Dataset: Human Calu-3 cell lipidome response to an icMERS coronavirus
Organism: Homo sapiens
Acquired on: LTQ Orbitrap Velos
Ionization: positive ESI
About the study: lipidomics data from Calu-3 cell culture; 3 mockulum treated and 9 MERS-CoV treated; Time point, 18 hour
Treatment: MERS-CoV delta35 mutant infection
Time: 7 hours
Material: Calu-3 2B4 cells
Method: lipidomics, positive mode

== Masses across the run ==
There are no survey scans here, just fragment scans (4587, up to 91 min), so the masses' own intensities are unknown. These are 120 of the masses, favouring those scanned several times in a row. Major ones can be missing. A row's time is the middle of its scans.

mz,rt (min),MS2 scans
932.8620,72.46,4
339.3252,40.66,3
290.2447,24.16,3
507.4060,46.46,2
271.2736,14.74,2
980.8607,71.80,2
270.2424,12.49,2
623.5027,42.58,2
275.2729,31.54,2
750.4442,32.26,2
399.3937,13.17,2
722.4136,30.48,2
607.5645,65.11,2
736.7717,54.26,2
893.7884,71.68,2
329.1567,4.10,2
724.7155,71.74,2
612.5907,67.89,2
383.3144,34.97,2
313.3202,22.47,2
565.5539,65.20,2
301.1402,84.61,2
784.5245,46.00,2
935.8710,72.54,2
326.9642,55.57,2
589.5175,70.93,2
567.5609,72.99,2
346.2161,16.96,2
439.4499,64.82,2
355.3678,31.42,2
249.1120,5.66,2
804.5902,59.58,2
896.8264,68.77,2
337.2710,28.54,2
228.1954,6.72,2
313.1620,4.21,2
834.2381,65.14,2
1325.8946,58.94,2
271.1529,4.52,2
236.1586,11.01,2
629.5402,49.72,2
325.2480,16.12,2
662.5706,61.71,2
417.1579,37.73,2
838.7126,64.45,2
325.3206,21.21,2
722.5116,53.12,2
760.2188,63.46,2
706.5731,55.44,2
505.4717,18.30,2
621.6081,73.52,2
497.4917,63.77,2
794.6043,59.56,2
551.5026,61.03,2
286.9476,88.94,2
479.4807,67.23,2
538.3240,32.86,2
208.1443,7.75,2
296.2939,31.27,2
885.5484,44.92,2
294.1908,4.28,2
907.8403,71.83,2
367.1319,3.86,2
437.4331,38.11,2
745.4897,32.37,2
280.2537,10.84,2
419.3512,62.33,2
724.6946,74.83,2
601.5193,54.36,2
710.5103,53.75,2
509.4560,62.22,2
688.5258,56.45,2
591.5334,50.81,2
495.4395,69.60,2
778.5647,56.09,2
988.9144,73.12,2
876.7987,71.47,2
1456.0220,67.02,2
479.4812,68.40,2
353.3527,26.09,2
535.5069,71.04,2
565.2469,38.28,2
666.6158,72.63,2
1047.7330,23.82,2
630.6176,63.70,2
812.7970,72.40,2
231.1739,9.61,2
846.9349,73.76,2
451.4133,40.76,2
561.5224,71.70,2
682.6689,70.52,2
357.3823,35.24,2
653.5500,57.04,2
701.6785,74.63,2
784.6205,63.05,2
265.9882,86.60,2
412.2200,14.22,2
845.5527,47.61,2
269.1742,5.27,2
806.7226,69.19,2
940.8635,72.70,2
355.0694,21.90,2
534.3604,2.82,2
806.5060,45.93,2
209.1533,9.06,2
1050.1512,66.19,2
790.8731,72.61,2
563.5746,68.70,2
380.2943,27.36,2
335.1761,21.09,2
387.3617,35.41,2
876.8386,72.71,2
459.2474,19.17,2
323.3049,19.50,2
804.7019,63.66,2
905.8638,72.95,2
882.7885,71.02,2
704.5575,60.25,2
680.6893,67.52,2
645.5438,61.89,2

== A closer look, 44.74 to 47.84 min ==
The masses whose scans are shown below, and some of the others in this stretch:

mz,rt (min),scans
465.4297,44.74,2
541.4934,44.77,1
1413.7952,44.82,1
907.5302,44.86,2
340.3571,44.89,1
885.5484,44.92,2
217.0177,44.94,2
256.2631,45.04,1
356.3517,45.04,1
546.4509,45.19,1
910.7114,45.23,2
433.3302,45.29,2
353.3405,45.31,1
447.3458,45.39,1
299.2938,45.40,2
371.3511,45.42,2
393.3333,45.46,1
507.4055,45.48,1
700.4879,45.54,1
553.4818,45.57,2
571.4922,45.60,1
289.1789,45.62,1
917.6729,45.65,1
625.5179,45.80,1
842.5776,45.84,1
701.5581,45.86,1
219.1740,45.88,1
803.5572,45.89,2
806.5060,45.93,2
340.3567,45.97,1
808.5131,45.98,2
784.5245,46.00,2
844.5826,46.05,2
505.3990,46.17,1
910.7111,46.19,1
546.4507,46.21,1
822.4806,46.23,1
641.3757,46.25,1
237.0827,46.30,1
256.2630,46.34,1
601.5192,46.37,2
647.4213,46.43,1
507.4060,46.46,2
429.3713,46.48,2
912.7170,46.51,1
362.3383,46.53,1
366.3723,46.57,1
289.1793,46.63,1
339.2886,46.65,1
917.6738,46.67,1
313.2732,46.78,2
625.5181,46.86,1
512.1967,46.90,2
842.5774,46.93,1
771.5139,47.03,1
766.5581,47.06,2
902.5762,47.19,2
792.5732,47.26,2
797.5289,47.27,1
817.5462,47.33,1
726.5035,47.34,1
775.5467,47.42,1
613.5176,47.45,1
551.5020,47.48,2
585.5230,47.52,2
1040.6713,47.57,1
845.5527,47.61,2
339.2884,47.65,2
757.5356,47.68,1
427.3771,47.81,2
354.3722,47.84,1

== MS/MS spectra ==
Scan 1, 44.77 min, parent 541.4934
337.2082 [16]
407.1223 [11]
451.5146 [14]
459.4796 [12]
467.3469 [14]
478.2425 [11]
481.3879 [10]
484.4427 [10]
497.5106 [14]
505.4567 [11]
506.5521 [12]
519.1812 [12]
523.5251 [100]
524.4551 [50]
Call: Ion formula probably C32H65N2O4+. A better scan would help confirm this. Much of the strong signal is not assigned to this ion.

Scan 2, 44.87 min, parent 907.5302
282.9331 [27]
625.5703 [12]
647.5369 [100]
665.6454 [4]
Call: C47H81NaO13P+; most likely C47H81O13P as [M+Na]+. No structure assigned. Likely class: Glycerophospholipids. A better scan would help confirm this.

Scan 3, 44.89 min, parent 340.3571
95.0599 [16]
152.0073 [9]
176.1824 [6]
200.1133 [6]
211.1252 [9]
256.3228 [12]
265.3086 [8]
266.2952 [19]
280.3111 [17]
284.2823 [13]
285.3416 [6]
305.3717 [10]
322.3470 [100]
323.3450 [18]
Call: Ion formula probably C22H46NO+.
Assigned peaks: 322.3470 = C22H44N+ (loss of H2O)

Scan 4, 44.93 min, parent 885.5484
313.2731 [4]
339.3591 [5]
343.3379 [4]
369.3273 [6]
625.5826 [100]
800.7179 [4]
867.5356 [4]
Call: Comes out with scan 2, and together they fit one molecule, C47H81O13P, as [M+Na]+ there and [M+H]+ here. So this ion is probably C47H82O13P+.
Assigned peaks: 867.5356 = C47H80O12P+ (loss of H2O)

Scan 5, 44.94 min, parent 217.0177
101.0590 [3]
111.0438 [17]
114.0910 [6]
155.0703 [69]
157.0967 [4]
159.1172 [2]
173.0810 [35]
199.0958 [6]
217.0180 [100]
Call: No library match. Formula: undetermined. Low-mass fragments fit 111.0438 C6H7O2+.

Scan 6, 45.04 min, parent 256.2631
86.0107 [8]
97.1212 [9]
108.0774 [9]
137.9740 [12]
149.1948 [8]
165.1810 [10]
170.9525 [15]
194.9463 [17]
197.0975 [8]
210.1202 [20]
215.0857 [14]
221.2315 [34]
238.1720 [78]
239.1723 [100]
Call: Ion formula probably C16H34NO+. A better scan would help confirm this. Much of the strong signal is not assigned to this ion.

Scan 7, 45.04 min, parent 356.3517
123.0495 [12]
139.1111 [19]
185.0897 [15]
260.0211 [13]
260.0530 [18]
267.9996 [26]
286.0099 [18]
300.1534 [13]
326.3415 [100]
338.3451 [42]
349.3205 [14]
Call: Ion formula C22H46NO2+; adduct and structure open. A better scan would help confirm this.

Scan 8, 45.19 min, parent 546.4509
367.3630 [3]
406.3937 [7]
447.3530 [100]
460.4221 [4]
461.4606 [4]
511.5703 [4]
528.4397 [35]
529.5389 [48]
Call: Ion formula probably C34H60NO4+.

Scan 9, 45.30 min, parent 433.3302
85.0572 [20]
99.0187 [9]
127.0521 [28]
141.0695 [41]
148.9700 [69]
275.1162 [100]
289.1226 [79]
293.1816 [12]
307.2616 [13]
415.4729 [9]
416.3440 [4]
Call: Ion formula probably C27H45O4+. A better scan would help confirm this. Much of the strong signal is not assigned to this ion.

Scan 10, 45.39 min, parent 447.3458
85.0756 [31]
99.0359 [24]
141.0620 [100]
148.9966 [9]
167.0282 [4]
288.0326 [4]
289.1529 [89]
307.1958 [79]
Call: Ion formula probably C28H47O4+. Much of the strong signal is not assigned to this ion.

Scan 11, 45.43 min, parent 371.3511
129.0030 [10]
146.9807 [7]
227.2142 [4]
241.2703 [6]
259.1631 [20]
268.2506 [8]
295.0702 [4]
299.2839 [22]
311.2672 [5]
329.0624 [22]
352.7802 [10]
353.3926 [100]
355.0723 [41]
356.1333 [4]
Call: Ion formula probably C23H47O3+. Another ion of the same compound would help confirm this. Much of the strong signal is not assigned to this ion.

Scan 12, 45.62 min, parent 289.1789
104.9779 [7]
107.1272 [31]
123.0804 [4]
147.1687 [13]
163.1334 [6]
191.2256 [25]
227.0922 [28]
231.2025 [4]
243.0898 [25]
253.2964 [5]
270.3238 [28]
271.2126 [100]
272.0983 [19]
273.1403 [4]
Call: Ion formula probably C18H25O3+. A better scan would help confirm this. Much of the strong signal is not assigned to this ion.

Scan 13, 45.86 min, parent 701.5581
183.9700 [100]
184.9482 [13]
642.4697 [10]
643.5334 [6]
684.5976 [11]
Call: Ion formula probably C39H78N2O6P+. A better scan would help confirm this. Much of the strong signal is not assigned to this ion.

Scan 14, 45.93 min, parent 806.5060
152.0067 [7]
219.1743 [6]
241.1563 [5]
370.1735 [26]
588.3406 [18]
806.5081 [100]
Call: [M+Na]+ of C48H69N3O6; a weak lead is CC(C)Cc1cc(Cn2c(=O)n(Cc3cc(CC(C)C)c(O)c(C(C)(C)C)c3)c(=O)n(Cc3cc(CC(C)C)c(O)c(C(C)(C)C)c3)c2=O)cc(C(C)(C)C)c1O or something close to it. Likely class: Benzene and substituted derivatives.
Assigned peaks: 806.5081 = C48H69N3NaO6+ precursor | 370.1735 = C18H25N3NaO4+ | 241.1563 = C15H22NaO+ | 219.1743 = C15H23O+ | 152.0067 = C3H3N3NaO3+

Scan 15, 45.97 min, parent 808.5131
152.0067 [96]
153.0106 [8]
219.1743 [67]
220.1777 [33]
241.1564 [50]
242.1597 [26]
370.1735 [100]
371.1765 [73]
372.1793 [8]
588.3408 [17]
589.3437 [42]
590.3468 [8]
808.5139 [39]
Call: Ion formula probably C48H69N3NaO6+. The selected precursor is its M+2 isotope peak.

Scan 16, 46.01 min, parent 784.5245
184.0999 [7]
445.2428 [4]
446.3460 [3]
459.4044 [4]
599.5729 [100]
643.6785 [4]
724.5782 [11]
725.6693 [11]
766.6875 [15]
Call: Appears at about the same time as scan 14, and together they fit one molecule, C48H69N3O6, as [M+Na]+ there and [M+H]+ here. So this ion is probably C48H70N3O6+.

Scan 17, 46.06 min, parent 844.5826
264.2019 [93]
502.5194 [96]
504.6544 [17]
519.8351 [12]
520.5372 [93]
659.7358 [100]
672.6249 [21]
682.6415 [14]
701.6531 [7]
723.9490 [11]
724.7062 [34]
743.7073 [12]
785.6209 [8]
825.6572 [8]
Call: Ion formula probably C49H83NO8P+. A better scan would help confirm this.

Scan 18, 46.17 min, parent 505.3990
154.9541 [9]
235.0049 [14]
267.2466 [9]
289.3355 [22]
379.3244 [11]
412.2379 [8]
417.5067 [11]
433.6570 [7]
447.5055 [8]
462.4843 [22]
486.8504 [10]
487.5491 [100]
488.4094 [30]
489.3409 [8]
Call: Likely siloxane background ion. A better scan would help confirm this.

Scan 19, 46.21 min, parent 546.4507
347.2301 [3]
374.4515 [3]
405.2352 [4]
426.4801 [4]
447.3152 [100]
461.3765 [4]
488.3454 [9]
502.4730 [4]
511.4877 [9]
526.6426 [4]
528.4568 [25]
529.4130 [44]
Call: Ion formula probably C34H60NO4+. A better scan would help confirm this. Much of the strong signal is not assigned to this ion.

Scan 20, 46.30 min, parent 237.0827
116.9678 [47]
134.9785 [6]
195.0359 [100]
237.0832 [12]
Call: Likely inorganic or metal-containing ion.

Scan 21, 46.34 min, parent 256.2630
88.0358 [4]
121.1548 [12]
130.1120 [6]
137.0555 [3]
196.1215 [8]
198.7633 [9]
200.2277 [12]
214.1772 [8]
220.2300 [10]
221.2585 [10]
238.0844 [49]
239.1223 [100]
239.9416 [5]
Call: Ion formula probably C16H34NO+. Much of the strong signal is not assigned to this ion.

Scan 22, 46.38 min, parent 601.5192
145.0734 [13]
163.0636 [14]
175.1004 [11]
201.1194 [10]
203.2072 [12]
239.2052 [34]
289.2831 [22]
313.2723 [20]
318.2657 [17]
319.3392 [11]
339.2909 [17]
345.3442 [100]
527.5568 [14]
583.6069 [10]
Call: Ion formula C39H69O4+; adduct and structure open. A better scan would help confirm this. Much of the strong signal is not assigned to this ion.

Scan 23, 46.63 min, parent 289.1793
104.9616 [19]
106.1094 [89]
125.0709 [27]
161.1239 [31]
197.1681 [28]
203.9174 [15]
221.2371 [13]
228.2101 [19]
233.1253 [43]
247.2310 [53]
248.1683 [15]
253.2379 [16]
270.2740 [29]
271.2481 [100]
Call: Ion formula probably C18H25O3+. A better scan would help confirm this. Much of the strong signal is not assigned to this ion.

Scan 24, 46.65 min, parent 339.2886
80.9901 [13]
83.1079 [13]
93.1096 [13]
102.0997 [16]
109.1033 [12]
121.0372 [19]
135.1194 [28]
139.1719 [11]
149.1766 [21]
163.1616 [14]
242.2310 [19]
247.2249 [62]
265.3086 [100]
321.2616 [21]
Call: Ion formula C21H39O3+; adduct and structure open. A better scan would help confirm this. Much of the strong signal is not assigned to this ion.

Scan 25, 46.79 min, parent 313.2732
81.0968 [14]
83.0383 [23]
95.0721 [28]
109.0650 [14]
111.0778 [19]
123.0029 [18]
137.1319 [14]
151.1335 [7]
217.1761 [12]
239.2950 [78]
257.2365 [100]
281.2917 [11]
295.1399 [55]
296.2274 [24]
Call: Ion formula probably C19H37O3+. Much of the strong signal is not assigned to this ion.

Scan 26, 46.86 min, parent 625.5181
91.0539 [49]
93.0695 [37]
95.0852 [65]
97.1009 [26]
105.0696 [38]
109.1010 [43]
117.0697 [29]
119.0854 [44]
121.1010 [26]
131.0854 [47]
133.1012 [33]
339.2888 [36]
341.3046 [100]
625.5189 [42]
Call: Ion formula probably C41H69O4+.
Assigned peaks: 625.5189 = C41H69O4+ precursor | 341.3046 = C21H41O3+ | 339.2888 = C21H39O3+ | 133.1012 = C10H13+ | 131.0854 = C10H11+ | 121.1010 = C9H13+ | 119.0854 = C9H11+ | 117.0697 = C9H9+ | 109.1010 = C8H13+ | 105.0696 = C8H9+ | 97.1009 = C7H13+ | 95.0852 = C7H11+ | 93.0695 = C7H9+ | 91.0539 = C7H7+

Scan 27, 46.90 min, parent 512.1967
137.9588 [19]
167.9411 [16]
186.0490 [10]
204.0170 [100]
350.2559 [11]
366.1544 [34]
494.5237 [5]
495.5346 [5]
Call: Ion formula C20H34NO14+; adduct and structure open. A better scan would help confirm this. Much of the strong signal is not assigned to this ion.

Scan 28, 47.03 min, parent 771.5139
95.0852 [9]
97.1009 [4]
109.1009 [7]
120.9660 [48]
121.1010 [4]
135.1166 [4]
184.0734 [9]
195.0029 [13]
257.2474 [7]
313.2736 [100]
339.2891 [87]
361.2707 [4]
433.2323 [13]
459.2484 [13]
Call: Ion formula probably C40H77NaO10P+.
Assigned peaks: 459.2484 = C21H41NaO7P+ | 433.2323 = C19H39NaO7P+ | 361.2707 = C21H38NaO3+ | 339.2891 = C21H39O3+ | 313.2736 = C19H37O3+ | 257.2474 = C16H33O2+ | 195.0029 = C3H9NaO6P+ | 135.1166 = C10H15+ | 121.1010 = C9H13+ | 109.1009 = C8H13+ | 95.0852 = C7H11+

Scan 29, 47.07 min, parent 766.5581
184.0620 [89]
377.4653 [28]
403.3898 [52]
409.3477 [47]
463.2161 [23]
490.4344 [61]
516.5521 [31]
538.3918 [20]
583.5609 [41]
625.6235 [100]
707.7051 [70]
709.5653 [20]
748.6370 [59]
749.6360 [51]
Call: Ion formula probably C40H81NO10P+. A better scan would help confirm this.

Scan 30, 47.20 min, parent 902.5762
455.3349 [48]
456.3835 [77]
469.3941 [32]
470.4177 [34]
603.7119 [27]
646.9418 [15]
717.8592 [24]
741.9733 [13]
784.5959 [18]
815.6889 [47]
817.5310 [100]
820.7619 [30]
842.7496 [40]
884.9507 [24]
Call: Ion formula probably C47H85NO13P+. Another ion of the same compound would help confirm this.

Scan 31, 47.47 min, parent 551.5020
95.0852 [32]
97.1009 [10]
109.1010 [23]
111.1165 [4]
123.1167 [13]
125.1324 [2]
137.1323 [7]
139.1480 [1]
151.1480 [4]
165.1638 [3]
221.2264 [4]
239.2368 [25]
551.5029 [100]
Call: Ion formula C35H67O4+; adduct and structure open. Likely class: Glycerolipids.
Assigned peaks: 551.5029 = C35H67O4+ precursor | 239.2368 = C16H31O+ | 221.2264 = C16H29+ | 165.1638 = C12H21+ | 151.1480 = C11H19+ | 137.1323 = C10H17+ | 125.1324 = C9H17+ | 123.1167 = C9H15+ | 111.1165 = C8H15+ | 109.1010 = C8H13+ | 97.1009 = C7H13+ | 95.0852 = C7H11+

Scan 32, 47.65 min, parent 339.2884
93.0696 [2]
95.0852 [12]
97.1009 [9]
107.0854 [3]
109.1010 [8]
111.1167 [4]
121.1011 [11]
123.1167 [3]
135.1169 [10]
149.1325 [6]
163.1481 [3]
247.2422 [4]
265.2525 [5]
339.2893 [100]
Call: Ion formula C21H39O3+; adduct and structure open.
Assigned peaks: 339.2893 = C21H39O3+ precursor | 265.2525 = C18H33O+ (loss of C3H6O2) | 247.2422 = C18H31+ (loss of C3H8O3) | 163.1481 = C12H19+ | 149.1325 = C11H17+ | 135.1169 = C10H15+ | 123.1167 = C9H15+ | 121.1011 = C9H13+ | 111.1167 = C8H15+ | 109.1010 = C8H13+ | 107.0854 = C8H11+ | 97.1009 = C7H13+ | 95.0852 = C7H11+ | 93.0696 = C7H9+

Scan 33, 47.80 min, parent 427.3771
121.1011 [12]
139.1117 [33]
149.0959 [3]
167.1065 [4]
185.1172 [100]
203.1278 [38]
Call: C26H51O4+; most likely C26H50O4 as [M+H]+. No structure assigned. Likely class: Fatty Acyls.
Assigned peaks: 203.1278 = C10H19O4+ | 185.1172 = C10H17O3+ | 139.1117 = C9H15O+ | 121.1011 = C9H13+
Structure candidates for C26H50O4 [M+H]+, most likely first: bis (2ethylhexyl) sebacate, CCCCC(CC)COC(=O)CCCCCCCCC(=O)OCC(CC)CCCC (22%) | Dioctyl sebacate, CCCCCCCCOC(=O)CCCCCCCCC(=O)OCCCCCCCC (9%) | other (69%)

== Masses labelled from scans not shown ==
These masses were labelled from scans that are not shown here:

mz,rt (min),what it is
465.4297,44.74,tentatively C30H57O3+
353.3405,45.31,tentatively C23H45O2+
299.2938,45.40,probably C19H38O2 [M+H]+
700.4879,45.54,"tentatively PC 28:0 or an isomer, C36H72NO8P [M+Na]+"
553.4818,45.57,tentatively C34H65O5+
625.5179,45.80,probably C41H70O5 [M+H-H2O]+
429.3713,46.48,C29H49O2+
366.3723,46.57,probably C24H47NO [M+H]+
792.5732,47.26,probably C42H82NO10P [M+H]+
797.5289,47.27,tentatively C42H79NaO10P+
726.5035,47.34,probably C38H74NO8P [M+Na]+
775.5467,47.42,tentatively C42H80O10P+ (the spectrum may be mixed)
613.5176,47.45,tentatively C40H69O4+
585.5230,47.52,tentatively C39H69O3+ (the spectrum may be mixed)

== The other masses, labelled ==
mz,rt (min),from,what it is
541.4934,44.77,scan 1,tentatively C32H65N2O4+ (the spectrum may be mixed)
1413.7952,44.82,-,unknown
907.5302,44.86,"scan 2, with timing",probably [M+Na]+ of the molecule that gives 885.5484 (C47H81O13P)
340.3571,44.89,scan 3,tentatively C22H46NO+
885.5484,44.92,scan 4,probably C47H81O13P [M+H]+
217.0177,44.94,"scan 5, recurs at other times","unknown (perhaps background, or a peak's tail)"
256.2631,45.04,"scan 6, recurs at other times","tentatively C16H34NO+ (the spectrum may be mixed) (perhaps background, or a peak's tail)"
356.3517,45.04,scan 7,probably C22H46NO2+
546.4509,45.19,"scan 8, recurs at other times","tentatively C34H60NO4+ (perhaps background, or a peak's tail)"
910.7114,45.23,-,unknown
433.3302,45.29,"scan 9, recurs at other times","tentatively C27H45O4+ (the spectrum may be mixed) (perhaps background, or a peak's tail)"
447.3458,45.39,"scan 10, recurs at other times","tentatively C28H47O4+ (the spectrum may be mixed) (perhaps background, or a peak's tail)"
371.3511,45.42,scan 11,tentatively C23H47O3+ (the spectrum may be mixed)
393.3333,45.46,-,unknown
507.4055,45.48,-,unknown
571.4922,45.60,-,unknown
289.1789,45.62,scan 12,tentatively C18H25O3+ (the spectrum may be mixed)
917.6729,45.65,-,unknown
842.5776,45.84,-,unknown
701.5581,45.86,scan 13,tentatively C39H78N2O6P+ (the spectrum may be mixed)
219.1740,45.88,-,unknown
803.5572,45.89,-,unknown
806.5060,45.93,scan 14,"tentatively CC(C)Cc1cc(Cn2c(=O)n(Cc3cc(CC(C)C)c(O)c(C(C)(C)C)c3)c(=O)n(Cc3cc(CC(C)C)c(O)c(C(C)(C)C)c3)c2=O)cc(C(C)(C)C)c1O or an isomer, C48H69N3O6 [M+Na]+, usually a lab contaminant"
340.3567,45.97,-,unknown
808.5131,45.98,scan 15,perhaps an isotope peak of C48H69N3NaO6+
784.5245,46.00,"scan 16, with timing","probably [M+H]+ of the molecule that gives 806.5060 (C48H69N3O6), usually a lab contaminant"
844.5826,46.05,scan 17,tentatively C49H83NO8P+
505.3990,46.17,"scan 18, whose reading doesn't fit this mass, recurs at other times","unknown (perhaps background, or a peak's tail)"
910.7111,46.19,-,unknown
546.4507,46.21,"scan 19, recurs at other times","tentatively C34H60NO4+ (the spectrum may be mixed) (perhaps background, or a peak's tail)"
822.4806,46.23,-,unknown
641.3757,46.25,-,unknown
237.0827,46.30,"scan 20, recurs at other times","probably an inorganic or metal-containing ion (perhaps background, or a peak's tail)"
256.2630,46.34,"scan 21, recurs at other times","tentatively C16H34NO+ (the spectrum may be mixed) (perhaps background, or a peak's tail)"
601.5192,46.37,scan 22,probably C39H69O4+ (the spectrum may be mixed)
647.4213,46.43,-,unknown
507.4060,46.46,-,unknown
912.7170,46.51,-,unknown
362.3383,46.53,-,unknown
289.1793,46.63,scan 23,tentatively C18H25O3+ (the spectrum may be mixed)
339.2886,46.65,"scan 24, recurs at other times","probably C21H39O3+ (the spectrum may be mixed) (perhaps background, or a peak's tail)"
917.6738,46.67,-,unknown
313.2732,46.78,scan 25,tentatively C19H37O3+ (the spectrum may be mixed)
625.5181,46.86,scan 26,tentatively C41H69O4+
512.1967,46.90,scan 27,probably C20H34NO14+ (the spectrum may be mixed)
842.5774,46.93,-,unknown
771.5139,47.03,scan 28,tentatively C40H77NaO10P+
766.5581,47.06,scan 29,tentatively C40H81NO10P+
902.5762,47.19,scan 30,tentatively C47H85NO13P+
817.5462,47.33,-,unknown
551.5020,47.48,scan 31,C35H67O4+
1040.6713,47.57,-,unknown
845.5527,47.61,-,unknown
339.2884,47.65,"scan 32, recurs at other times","C21H39O3+ (perhaps background, or a peak's tail)"
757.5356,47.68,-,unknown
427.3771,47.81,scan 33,probably C26H50O4 [M+H]+
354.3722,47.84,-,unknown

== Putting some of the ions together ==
- At 44.92 min, 2 masses probably come from one molecule, C47H81O13P: 885.5484 [M+H]+ and 907.5302 [M+Na]+.
- At 45.93 min, 2 masses probably come from one molecule, tentatively CC(C)Cc1cc(Cn2c(=O)n(Cc3cc(CC(C)C)c(O)c(C(C)(C)C)c3)c(=O)n(Cc3cc(CC(C)C)c(O)c(C(C)(C)C)c3)c2=O)cc(C(C)(C)C)c1O or an isomer (C48H69N3O6), usually a lab contaminant: 806.5060 [M+Na]+ and 784.5245 [M+H]+.